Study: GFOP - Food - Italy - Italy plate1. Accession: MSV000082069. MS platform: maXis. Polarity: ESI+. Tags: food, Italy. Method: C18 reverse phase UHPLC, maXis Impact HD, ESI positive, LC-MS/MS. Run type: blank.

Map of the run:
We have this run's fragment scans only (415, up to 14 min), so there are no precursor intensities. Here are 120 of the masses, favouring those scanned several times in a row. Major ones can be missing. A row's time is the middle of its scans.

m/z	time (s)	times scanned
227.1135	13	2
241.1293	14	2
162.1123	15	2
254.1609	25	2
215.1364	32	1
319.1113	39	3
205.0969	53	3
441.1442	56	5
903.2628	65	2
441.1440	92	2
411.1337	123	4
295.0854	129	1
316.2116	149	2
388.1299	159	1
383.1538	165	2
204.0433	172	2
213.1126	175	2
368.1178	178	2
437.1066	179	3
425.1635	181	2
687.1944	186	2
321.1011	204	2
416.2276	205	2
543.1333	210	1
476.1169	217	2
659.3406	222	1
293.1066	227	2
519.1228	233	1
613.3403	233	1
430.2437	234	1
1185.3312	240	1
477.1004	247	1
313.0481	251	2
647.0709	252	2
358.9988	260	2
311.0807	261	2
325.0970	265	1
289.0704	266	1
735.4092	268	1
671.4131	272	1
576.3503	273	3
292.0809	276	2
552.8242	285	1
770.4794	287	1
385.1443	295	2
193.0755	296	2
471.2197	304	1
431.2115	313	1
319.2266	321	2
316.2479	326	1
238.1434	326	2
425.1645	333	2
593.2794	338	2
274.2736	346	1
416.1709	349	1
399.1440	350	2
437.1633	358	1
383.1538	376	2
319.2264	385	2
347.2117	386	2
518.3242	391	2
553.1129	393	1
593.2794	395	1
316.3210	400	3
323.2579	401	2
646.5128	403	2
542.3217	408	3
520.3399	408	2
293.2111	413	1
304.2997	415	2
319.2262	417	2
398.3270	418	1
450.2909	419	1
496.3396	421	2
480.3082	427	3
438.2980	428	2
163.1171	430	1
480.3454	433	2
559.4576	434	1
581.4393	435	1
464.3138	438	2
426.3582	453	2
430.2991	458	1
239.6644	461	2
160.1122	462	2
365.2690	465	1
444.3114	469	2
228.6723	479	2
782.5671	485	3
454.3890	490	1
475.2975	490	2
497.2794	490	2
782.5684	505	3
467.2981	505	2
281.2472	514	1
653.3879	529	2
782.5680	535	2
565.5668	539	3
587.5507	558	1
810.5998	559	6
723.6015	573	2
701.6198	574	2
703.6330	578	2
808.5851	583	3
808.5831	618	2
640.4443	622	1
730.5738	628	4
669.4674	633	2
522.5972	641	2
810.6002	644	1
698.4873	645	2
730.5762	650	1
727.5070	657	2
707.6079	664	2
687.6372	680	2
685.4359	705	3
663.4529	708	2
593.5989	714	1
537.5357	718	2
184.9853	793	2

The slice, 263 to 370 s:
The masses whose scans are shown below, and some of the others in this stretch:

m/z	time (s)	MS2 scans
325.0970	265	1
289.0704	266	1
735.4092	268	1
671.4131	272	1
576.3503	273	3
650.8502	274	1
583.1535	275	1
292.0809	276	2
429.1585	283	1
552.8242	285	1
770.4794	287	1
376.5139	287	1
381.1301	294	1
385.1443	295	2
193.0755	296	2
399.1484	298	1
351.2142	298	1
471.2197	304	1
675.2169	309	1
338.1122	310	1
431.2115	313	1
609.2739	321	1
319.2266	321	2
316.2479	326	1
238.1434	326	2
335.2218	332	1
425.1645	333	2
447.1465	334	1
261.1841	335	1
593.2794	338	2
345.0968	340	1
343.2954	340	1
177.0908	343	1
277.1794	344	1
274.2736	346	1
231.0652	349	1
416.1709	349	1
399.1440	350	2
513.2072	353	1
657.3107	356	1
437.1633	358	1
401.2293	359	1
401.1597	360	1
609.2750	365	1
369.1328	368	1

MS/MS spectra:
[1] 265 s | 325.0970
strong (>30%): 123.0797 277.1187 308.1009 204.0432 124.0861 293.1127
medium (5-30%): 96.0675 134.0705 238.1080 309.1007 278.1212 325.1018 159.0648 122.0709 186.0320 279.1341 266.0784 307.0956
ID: By mass alone: 134.0705 C7H8N3+, 124.0861 C6H10N3+, 122.0709 C6H8N3+.

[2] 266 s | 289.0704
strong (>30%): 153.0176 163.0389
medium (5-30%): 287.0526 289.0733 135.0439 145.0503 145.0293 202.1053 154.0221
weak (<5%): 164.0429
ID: [M+H]+ of C15H12O6; probably Eriodictyol, O=C1CC(c2ccc(O)c(O)c2)Oc2cc(O)cc(O)c21 or a near isomer. Estimated probability 0.84. Class: Linear 1,3-diarylpropanoids.
Assigned peaks: m/z 289.0733 C15H13O6+ precursor | m/z 163.0389 C9H7O3+ | m/z 153.0176 C7H5O4+ | m/z 135.0439 C8H7O2+
Possible structures for C15H12O6 [M+H]+ (probability): Eriodictyol, O=C1CC(c2ccc(O)c(O)c2)Oc2cc(O)cc(O)c21: 0.36 | 2',3,4,4',6'-pentahydroxychalcone, O=C(C=Cc1ccc(O)c(O)c1)c1c(O)cc(O)cc1O: 0.22 | none of these: 0.42

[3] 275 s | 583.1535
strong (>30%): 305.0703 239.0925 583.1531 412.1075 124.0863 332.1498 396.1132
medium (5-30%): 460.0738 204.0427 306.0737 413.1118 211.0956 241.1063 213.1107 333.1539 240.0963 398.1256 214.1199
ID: By mass alone: 124.0863 C6H10N3+. Formula candidates: C26H28N2NaO12+, score 0.20.

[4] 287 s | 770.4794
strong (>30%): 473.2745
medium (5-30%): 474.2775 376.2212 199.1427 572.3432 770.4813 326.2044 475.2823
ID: Ion C40H64N7O8+, likely [M+H]+ of C40H63N7O8; structure open. Estimated probability 0.95. Class: Polypeptides.
Assigned peaks: m/z 770.4813 C40H64N7O8+ precursor | m/z 572.3432 C30H46N5O6+ | m/z 473.2745 C25H37N4O5+
Possible structures for C40H63N7O8 [M+H]+ (probability): CC(C)CC(NC(=O)C(Cc1ccccc1)NC(=O)C1CCCN1C(=O)C1CCCN1C(=O)C(NC(=O)C(NC(=O)C(N)C(C)C)C(C)C)C(C)C)C(=O)O (in silico): 0.15 | none of these: 0.85

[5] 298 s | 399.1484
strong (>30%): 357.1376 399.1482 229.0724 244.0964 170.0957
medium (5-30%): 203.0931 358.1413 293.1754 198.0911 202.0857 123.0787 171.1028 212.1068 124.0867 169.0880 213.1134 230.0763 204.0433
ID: Ion C20H23N4O3S+, likely [M+H]+ of C20H22N4O3S; structure open. Estimated probability 0.80.
Assigned peaks: m/z 399.1482 C20H23N4O3S+ precursor | m/z 357.1376 C18H21N4O2S+ loss of C2H2O | m/z 293.1754 C18H21N4+ | m/z 244.0964 C14H14NO3+ | m/z 229.0724 C11H9N4O2+ | m/z 213.1134 C12H13N4+ | m/z 203.0931 C10H11N4O+ | m/z 202.0857 C12H12NO2+ | m/z 170.0957 C12H12N+ | m/z 124.0867 C6H10N3+ | m/z 123.0787 C6H9N3+•
Possible structures for C20H22N4O3S [M+H]+ (probability): CC(=O)c1cc(C)n(-c2ccc(S(=O)(=O)Nc3nc(C)cc(C)n3)cc2)c1C (in silico): 0.17 | none of these: 0.83

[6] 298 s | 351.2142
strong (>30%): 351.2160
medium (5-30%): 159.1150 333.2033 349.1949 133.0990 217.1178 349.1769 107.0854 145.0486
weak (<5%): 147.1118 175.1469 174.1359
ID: Ion formula probably C20H31O5+. A better scan would help confirm this.

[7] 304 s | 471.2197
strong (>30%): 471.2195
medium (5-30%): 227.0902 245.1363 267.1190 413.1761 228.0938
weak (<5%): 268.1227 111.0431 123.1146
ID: Ion C21H36NaO10+, likely [M+Na]+ of C21H36O10; structure open. Estimated probability 0.94.
Assigned peaks: m/z 471.2195 C21H36NaO10+ precursor | m/z 413.1761 C18H30NaO9+ loss of C3H6O | m/z 267.1190 C12H20NaO5+ | m/z 245.1363 C10H22NaO5+ | m/z 227.0902 C11H15O5+ | m/z 111.0431 C6H7O2+

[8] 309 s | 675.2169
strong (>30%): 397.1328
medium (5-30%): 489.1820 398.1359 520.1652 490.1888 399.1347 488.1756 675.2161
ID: Formula candidates: C27H39N4O14S+, score 0.13.

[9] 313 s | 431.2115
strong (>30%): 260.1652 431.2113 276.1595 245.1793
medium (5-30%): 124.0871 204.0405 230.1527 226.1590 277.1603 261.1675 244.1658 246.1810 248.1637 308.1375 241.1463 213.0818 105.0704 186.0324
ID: By mass alone: 105.0704 C8H9+. Formula candidates: C22H31N4O3S+, score 0.18.

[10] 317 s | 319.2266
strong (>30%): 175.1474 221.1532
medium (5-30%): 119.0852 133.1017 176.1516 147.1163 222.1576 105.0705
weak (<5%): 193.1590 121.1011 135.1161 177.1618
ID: Ion formula C20H31O3+; adduct and structure open. Estimated probability 0.99.
Assigned peaks: m/z 221.1532 C14H21O2+ loss of C6H10O | m/z 193.1590 C13H21O+ | m/z 175.1474 C13H19+ | m/z 147.1163 C11H15+ | m/z 135.1161 C10H15+ | m/z 133.1017 C10H13+ | m/z 121.1011 C9H13+ | m/z 119.0852 C9H11+ | m/z 105.0705 C8H9+

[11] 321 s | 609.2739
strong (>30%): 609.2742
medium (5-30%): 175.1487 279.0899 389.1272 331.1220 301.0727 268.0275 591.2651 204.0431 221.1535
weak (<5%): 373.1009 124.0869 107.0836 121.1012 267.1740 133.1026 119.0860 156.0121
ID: C30H35F2N8O4+ fits the precursor's mass; [M+H]+ of C30H34F2N8O4. Structure not assigned.
Assigned peaks: m/z 609.2742 C30H35F2N8O4+ precursor | m/z 591.2651 C30H33F2N8O3+ loss of H2O | m/z 133.1026 C7H14FO+ | m/z 124.0869 C6H10N3+

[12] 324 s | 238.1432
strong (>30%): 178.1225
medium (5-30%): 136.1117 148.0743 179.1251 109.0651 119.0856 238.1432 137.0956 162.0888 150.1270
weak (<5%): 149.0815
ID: Ion C13H20NO3+, likely [M+H]+ of C13H19NO3; structure open. Estimated probability 0.85.
Assigned peaks: m/z 238.1432 C13H20NO3+ precursor | m/z 178.1225 C11H16NO+ loss of C2H4O2 | m/z 150.1270 C10H16N+ loss of C3H4O3 | m/z 137.0956 C9H13O+ | m/z 136.1117 C9H14N+ | m/z 119.0856 C9H11+ | m/z 109.0651 C7H9O+

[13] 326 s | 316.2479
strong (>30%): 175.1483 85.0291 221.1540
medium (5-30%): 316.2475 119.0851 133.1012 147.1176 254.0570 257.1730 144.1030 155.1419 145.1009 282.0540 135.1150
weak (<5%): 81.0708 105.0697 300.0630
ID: [M+H]+ of CAR 10:0, C17H33NO4 (rule-based lipid annotation).
Assigned peaks: m/z 316.2475 C17H34NO4+ precursor | m/z 257.1730 C14H25O4+ loss of C3H9N | m/z 221.1540 C14H21O2+ | m/z 155.1419 C10H19O+ | m/z 147.1176 C11H15+ | m/z 145.1009 C11H13+ | m/z 133.1012 C10H13+ | m/z 119.0851 C9H11+ | m/z 105.0697 C8H9+ | m/z 85.0291 C4H5O2+

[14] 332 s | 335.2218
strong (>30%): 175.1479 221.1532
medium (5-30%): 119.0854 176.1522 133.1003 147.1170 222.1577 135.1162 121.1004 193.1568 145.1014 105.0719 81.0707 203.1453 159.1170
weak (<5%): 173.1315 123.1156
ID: Ion C20H31O4+, likely [M+H]+ of C20H30O4; structure open. Estimated probability 0.76.
Assigned peaks: m/z 221.1532 C14H21O2+ | m/z 175.1479 C13H19+ | m/z 173.1315 C13H17+ | m/z 159.1170 C12H15+ | m/z 147.1170 C11H15+ | m/z 145.1014 C11H13+ | m/z 135.1162 C10H15+ | m/z 133.1003 C10H13+ | m/z 121.1004 C9H13+ | m/z 119.0854 C9H11+ | m/z 81.0707 C6H9+

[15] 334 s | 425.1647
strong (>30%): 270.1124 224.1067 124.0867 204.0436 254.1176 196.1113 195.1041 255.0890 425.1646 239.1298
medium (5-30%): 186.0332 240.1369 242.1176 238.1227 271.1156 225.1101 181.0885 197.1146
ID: By mass alone: 124.0867 C6H10N3+. Formula candidates: C22H25N4O3S+, score 0.20.

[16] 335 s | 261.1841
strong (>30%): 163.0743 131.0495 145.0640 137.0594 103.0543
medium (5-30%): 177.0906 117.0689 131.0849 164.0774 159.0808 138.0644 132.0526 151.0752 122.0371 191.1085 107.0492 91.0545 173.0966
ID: Ion formula C17H25O2+; adduct and structure open. Estimated probability 1.00. Class: Phenols.
Assigned peaks: m/z 177.0906 C11H13O2+ loss of C6H12 | m/z 173.0966 C12H13O+ loss of C5H12O | m/z 163.0743 C10H11O2+ loss of C7H14 | m/z 159.0808 C11H11O+ | m/z 151.0752 C9H11O2+ | m/z 145.0640 C10H9O+ | m/z 137.0594 C8H9O2+ | m/z 131.0849 C10H11+ | m/z 131.0495 C9H7O+ | m/z 117.0689 C9H9+ | m/z 107.0492 C7H7O+ | m/z 103.0543 C8H7+ | m/z 91.0545 C7H7+

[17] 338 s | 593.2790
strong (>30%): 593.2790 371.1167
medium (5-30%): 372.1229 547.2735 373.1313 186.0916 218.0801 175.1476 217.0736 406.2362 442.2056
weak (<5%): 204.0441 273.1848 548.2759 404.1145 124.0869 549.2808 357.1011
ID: Neutral losses: CH2O2 to 547.2735. Formula candidates: C32H41N4O5S+, score 0.17.

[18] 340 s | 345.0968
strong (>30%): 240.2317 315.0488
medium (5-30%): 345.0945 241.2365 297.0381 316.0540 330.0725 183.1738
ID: Ion formula C18H17O7+; adduct and structure open. Much of the strong signal is not assigned to this ion.

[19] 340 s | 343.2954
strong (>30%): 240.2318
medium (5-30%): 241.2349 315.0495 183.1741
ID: Ion formula C19H39N2O3+; adduct and structure open. Estimated probability 1.00.
Assigned peaks: m/z 240.2318 C15H30NO+ | m/z 183.1741 C12H23O+

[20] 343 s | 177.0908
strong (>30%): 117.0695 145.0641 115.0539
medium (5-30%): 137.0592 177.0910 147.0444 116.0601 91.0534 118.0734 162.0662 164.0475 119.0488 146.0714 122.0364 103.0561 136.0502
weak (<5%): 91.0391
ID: Ion formula C11H13O2+; adduct and structure open. Estimated probability 1.00.
Assigned peaks: m/z 177.0910 C11H13O2+ precursor | m/z 147.0444 C9H7O2+ loss of C2H6 | m/z 145.0641 C10H9O+ loss of CH4O | m/z 137.0592 C8H9O2+ loss of C3H4 | m/z 119.0488 C8H7O+ loss of C3H6O | m/z 117.0695 C9H9+ loss of C2H4O2 | m/z 115.0539 C9H7+ loss of C2H6O2 | m/z 91.0534 C7H7+ loss of C4H6O2

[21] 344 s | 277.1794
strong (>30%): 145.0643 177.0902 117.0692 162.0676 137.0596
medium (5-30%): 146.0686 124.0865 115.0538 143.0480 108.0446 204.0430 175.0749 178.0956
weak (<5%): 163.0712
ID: C17H26O4, seen as [M+H-H2O]+. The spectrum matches 6-Gingerol, CCCCCC(O)CC(=O)CCc1ccc(O)c(OC)c1 (MSI level 2).
Assigned peaks: m/z 177.0902 C11H13O2+ | m/z 175.0749 C11H11O2+ | m/z 162.0676 C10H10O2+• | m/z 145.0643 C10H9O+ | m/z 143.0480 C10H7O+ | m/z 137.0596 C8H9O2+ | m/z 117.0692 C9H9+ | m/z 115.0538 C9H7+

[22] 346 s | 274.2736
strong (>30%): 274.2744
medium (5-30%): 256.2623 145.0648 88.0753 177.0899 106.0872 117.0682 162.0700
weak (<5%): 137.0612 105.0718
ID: Ion formula C16H36NO2+; adduct and structure open. A better scan would help confirm this.

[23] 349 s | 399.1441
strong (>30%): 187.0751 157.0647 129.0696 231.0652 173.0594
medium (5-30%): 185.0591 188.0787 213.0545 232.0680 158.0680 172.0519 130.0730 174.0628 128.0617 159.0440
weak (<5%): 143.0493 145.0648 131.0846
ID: [M+H]+ of Deoxypodophyllotoxin (C22H22O7); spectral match. COc1cc(C2c3cc4c(cc3CC3COC(=O)C32)OCO4)cc(OC)c1OC.
Assigned peaks: m/z 231.0652 C13H11O4+ from *C1c2cc3c(cc2CC2COC(=O)C21)OCO3 | m/z 213.0545 C13H9O3+ | m/z 187.0751 C12H11O2+ | m/z 185.0591 C12H9O2+ | m/z 173.0594 C11H9O2+ | m/z 159.0440 C10H7O2+ | m/z 157.0647 C11H9O+ | m/z 145.0648 C10H9O+ | m/z 143.0493 C10H7O+ | m/z 131.0846 C10H11+ | m/z 129.0696 C10H9+

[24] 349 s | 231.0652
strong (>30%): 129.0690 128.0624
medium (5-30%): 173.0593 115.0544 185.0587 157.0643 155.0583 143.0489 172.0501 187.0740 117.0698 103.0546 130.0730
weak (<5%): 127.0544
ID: Ion formula C13H11O4+; adduct and structure open. Estimated probability 1.00.
Assigned peaks: m/z 185.0587 C12H9O2+ loss of CH2O2 | m/z 173.0593 C11H9O2+ loss of C2H2O2 | m/z 157.0643 C11H9O+ loss of C2H2O3 | m/z 143.0489 C10H7O+ loss of C3H4O3 | m/z 129.0690 C10H9+ | m/z 128.0624 C10H8+• | m/z 127.0544 C10H7+ | m/z 117.0698 C9H9+ | m/z 115.0544 C9H7+ | m/z 103.0546 C8H7+

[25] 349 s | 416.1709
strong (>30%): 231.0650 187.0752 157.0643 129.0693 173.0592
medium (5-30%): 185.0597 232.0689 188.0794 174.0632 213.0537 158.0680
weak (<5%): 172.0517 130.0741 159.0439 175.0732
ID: Appears at about the same time as scan 23, and together they fit one molecule, C22H22O7, as [M+H]+ there and [M+NH4]+ here. Deoxypodophyllotoxin, C22H22O7, [M+NH4]+, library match (level 2). SMILES COc1cc(C2c3cc4c(cc3CC3COC(=O)C32)OCO4)cc(OC)c1OC. Belongs to Lignans, neolignans and related compounds > Lignan lactones.
Assigned peaks: m/z 231.0650 C13H11O4+ from *C1c2cc3c(cc2CC2COC(=O)C21)OCO3 | m/z 187.0752 C12H11O2+ | m/z 185.0597 C12H9O2+ | m/z 173.0592 C11H9O2+ | m/z 157.0643 C11H9O+ | m/z 129.0693 C10H9+

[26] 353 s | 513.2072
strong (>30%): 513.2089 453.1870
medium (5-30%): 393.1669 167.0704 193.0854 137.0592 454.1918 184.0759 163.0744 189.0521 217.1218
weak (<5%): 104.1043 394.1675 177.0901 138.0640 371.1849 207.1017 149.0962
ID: Tentatively COc1cc(CCC(CC(CCc2cc(OC)c(O)c(OC)c2)OC(C)=O)OC(C)=O)ccc1O (C26H34O9, [M+Na]+). Estimated probability 0.64. Class: Diarylheptanoids.
Assigned peaks: m/z 513.2089 C26H34NaO9+ precursor | m/z 453.1870 C24H30NaO7+ loss of C2H4O2 | m/z 393.1669 C22H26NaO5+ | m/z 371.1849 C22H27O5+ | m/z 217.1218 C14H17O2+ | m/z 207.1017 C12H15O3+ | m/z 193.0854 C11H13O3+ | m/z 189.0521 C9H10NaO3+ | m/z 177.0901 C11H13O2+ | m/z 167.0704 C9H11O3+ | m/z 163.0744 C10H11O2+ | m/z 149.0962 C10H13O+ | m/z 137.0592 C8H9O2+
Possible structures for C26H34O9 [M+Na]+ (probability): COc1cc(CCC(CC(CCc2cc(OC)c(O)c(OC)c2)OC(C)=O)OC(C)=O)ccc1O: 0.64 | none of these: 0.36

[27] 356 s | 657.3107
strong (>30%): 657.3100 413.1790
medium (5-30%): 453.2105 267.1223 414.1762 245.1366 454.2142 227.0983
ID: Ion formula probably C30H50NaO14+. Estimated probability 0.51.
Assigned peaks: m/z 657.3100 C30H50NaO14+ precursor | m/z 267.1223 C14H19O5+ | m/z 245.1366 C10H22NaO5+

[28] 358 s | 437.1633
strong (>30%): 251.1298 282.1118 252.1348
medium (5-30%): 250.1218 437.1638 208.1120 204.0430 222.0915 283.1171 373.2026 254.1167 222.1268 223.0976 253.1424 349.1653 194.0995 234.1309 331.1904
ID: Formula candidates: C23H25N4O3S+, score 0.30.

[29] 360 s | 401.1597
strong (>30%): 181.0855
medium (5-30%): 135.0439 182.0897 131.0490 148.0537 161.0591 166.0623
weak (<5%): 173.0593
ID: Likely Yatein, COc1cc(CC2C(=O)OCC2Cc2ccc3c(c2)OCO3)cc(OC)c1OC (C22H24O7, [M+H]+). Estimated probability 0.73. Class: Furanoid lignans.
Assigned peaks: m/z 181.0855 C10H13O3+ from *Cc1cc(OC)c(OC)c(OC)c1 | m/z 173.0593 C11H9O2+ | m/z 161.0591 C10H9O2+ | m/z 135.0439 C8H7O2+ methylenedioxybenzyl or methoxybenzoyl | m/z 131.0490 C9H7O+
Possible structures for C22H24O7 [M+H]+ (probability): Yatein, COc1cc(CC2C(=O)OCC2Cc2ccc3c(c2)OCO3)cc(OC)c1OC: 0.73 | none of these: 0.27

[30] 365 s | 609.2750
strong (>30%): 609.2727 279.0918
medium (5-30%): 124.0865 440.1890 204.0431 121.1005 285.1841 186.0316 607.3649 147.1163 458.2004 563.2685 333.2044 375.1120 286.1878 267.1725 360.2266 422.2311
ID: Neutral losses: CH2O2 to 563.2685. By mass alone: 147.1163 C11H15+, 124.0865 C6H10N3+, 121.1005 C9H13+.

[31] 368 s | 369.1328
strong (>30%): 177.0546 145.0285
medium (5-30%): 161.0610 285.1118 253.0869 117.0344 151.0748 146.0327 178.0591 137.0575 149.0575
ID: Level 2: curcumin | C21H20O6 | [M+H]+ | COc1cc(C=CC(=O)CC(=O)C=Cc2ccc(O)c(OC)c2)ccc1O Could also be COc1cc(C=CC(=O)C=C(O)C=Cc2ccc(O)c(OC)c2)ccc1O.
Assigned peaks: m/z 285.1118 C17H17O4+ loss of C4H4O2 | m/z 253.0869 C16H13O3+ | m/z 177.0546 C10H9O3+ | m/z 151.0748 C9H11O2+ | m/z 145.0285 C9H5O2+

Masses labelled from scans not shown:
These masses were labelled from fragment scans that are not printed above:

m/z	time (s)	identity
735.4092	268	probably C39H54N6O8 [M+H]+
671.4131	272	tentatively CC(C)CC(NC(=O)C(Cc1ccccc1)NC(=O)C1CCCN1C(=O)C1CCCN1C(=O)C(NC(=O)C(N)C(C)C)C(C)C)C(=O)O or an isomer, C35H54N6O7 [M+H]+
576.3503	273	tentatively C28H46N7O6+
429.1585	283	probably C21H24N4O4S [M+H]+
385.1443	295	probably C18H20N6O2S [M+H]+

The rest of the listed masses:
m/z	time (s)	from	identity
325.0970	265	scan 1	unassigned
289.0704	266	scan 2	likely Eriodictyol or an isomer, C15H12O6 [M+H]+
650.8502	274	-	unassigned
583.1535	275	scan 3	unassigned
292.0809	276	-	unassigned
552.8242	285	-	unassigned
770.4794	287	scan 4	probably C40H63N7O8 [M+H]+
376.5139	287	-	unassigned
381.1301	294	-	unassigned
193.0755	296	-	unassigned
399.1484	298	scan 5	probably C20H22N4O3S [M+H]+
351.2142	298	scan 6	tentatively C20H31O5+
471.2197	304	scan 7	probably C21H36O10 [M+Na]+
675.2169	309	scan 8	unassigned
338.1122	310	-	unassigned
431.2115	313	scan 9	unassigned
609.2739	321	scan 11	probably C30H34F2N8O4 [M+H]+
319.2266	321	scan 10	C20H31O3+
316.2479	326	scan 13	CAR 10:0, C17H33NO4 [M+H]+
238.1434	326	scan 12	probably C13H19NO3 [M+H]+
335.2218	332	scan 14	probably C20H30O4 [M+H]+
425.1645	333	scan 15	unassigned
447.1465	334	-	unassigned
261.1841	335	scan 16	C17H25O2+
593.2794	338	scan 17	unassigned
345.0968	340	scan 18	probably C18H17O7+ (the spectrum may be mixed)
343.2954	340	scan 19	C19H39N2O3+
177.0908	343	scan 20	C11H13O2+
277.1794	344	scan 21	putatively 6-Gingerol, C17H26O4 [M+H-H2O]+
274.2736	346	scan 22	probably C16H36NO2+
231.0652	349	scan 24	C13H11O4+
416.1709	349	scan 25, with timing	probably [M+NH4]+ of the molecule that gives 399.1440 (putatively Deoxypodophyllotoxin)
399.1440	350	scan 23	putatively Deoxypodophyllotoxin, C22H22O7 [M+H]+
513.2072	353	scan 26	tentatively COc1cc(CCC(CC(CCc2cc(OC)c(O)c(OC)c2)OC(C)=O)OC(C)=O)ccc1O, C26H34O9 [M+Na]+
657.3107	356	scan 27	tentatively C30H50NaO14+
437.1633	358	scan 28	unassigned
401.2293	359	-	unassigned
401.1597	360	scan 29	likely Yatein, C22H24O7 [M+H]+
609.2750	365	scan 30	unassigned
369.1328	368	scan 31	putatively curcumin or an isomer, C21H20O6 [M+H]+

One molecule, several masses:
- At 350 s, 2 masses probably come from one molecule, putatively Deoxypodophyllotoxin (C22H22O7): 399.1440 [M+H]+ and 416.1709 [M+NH4]+.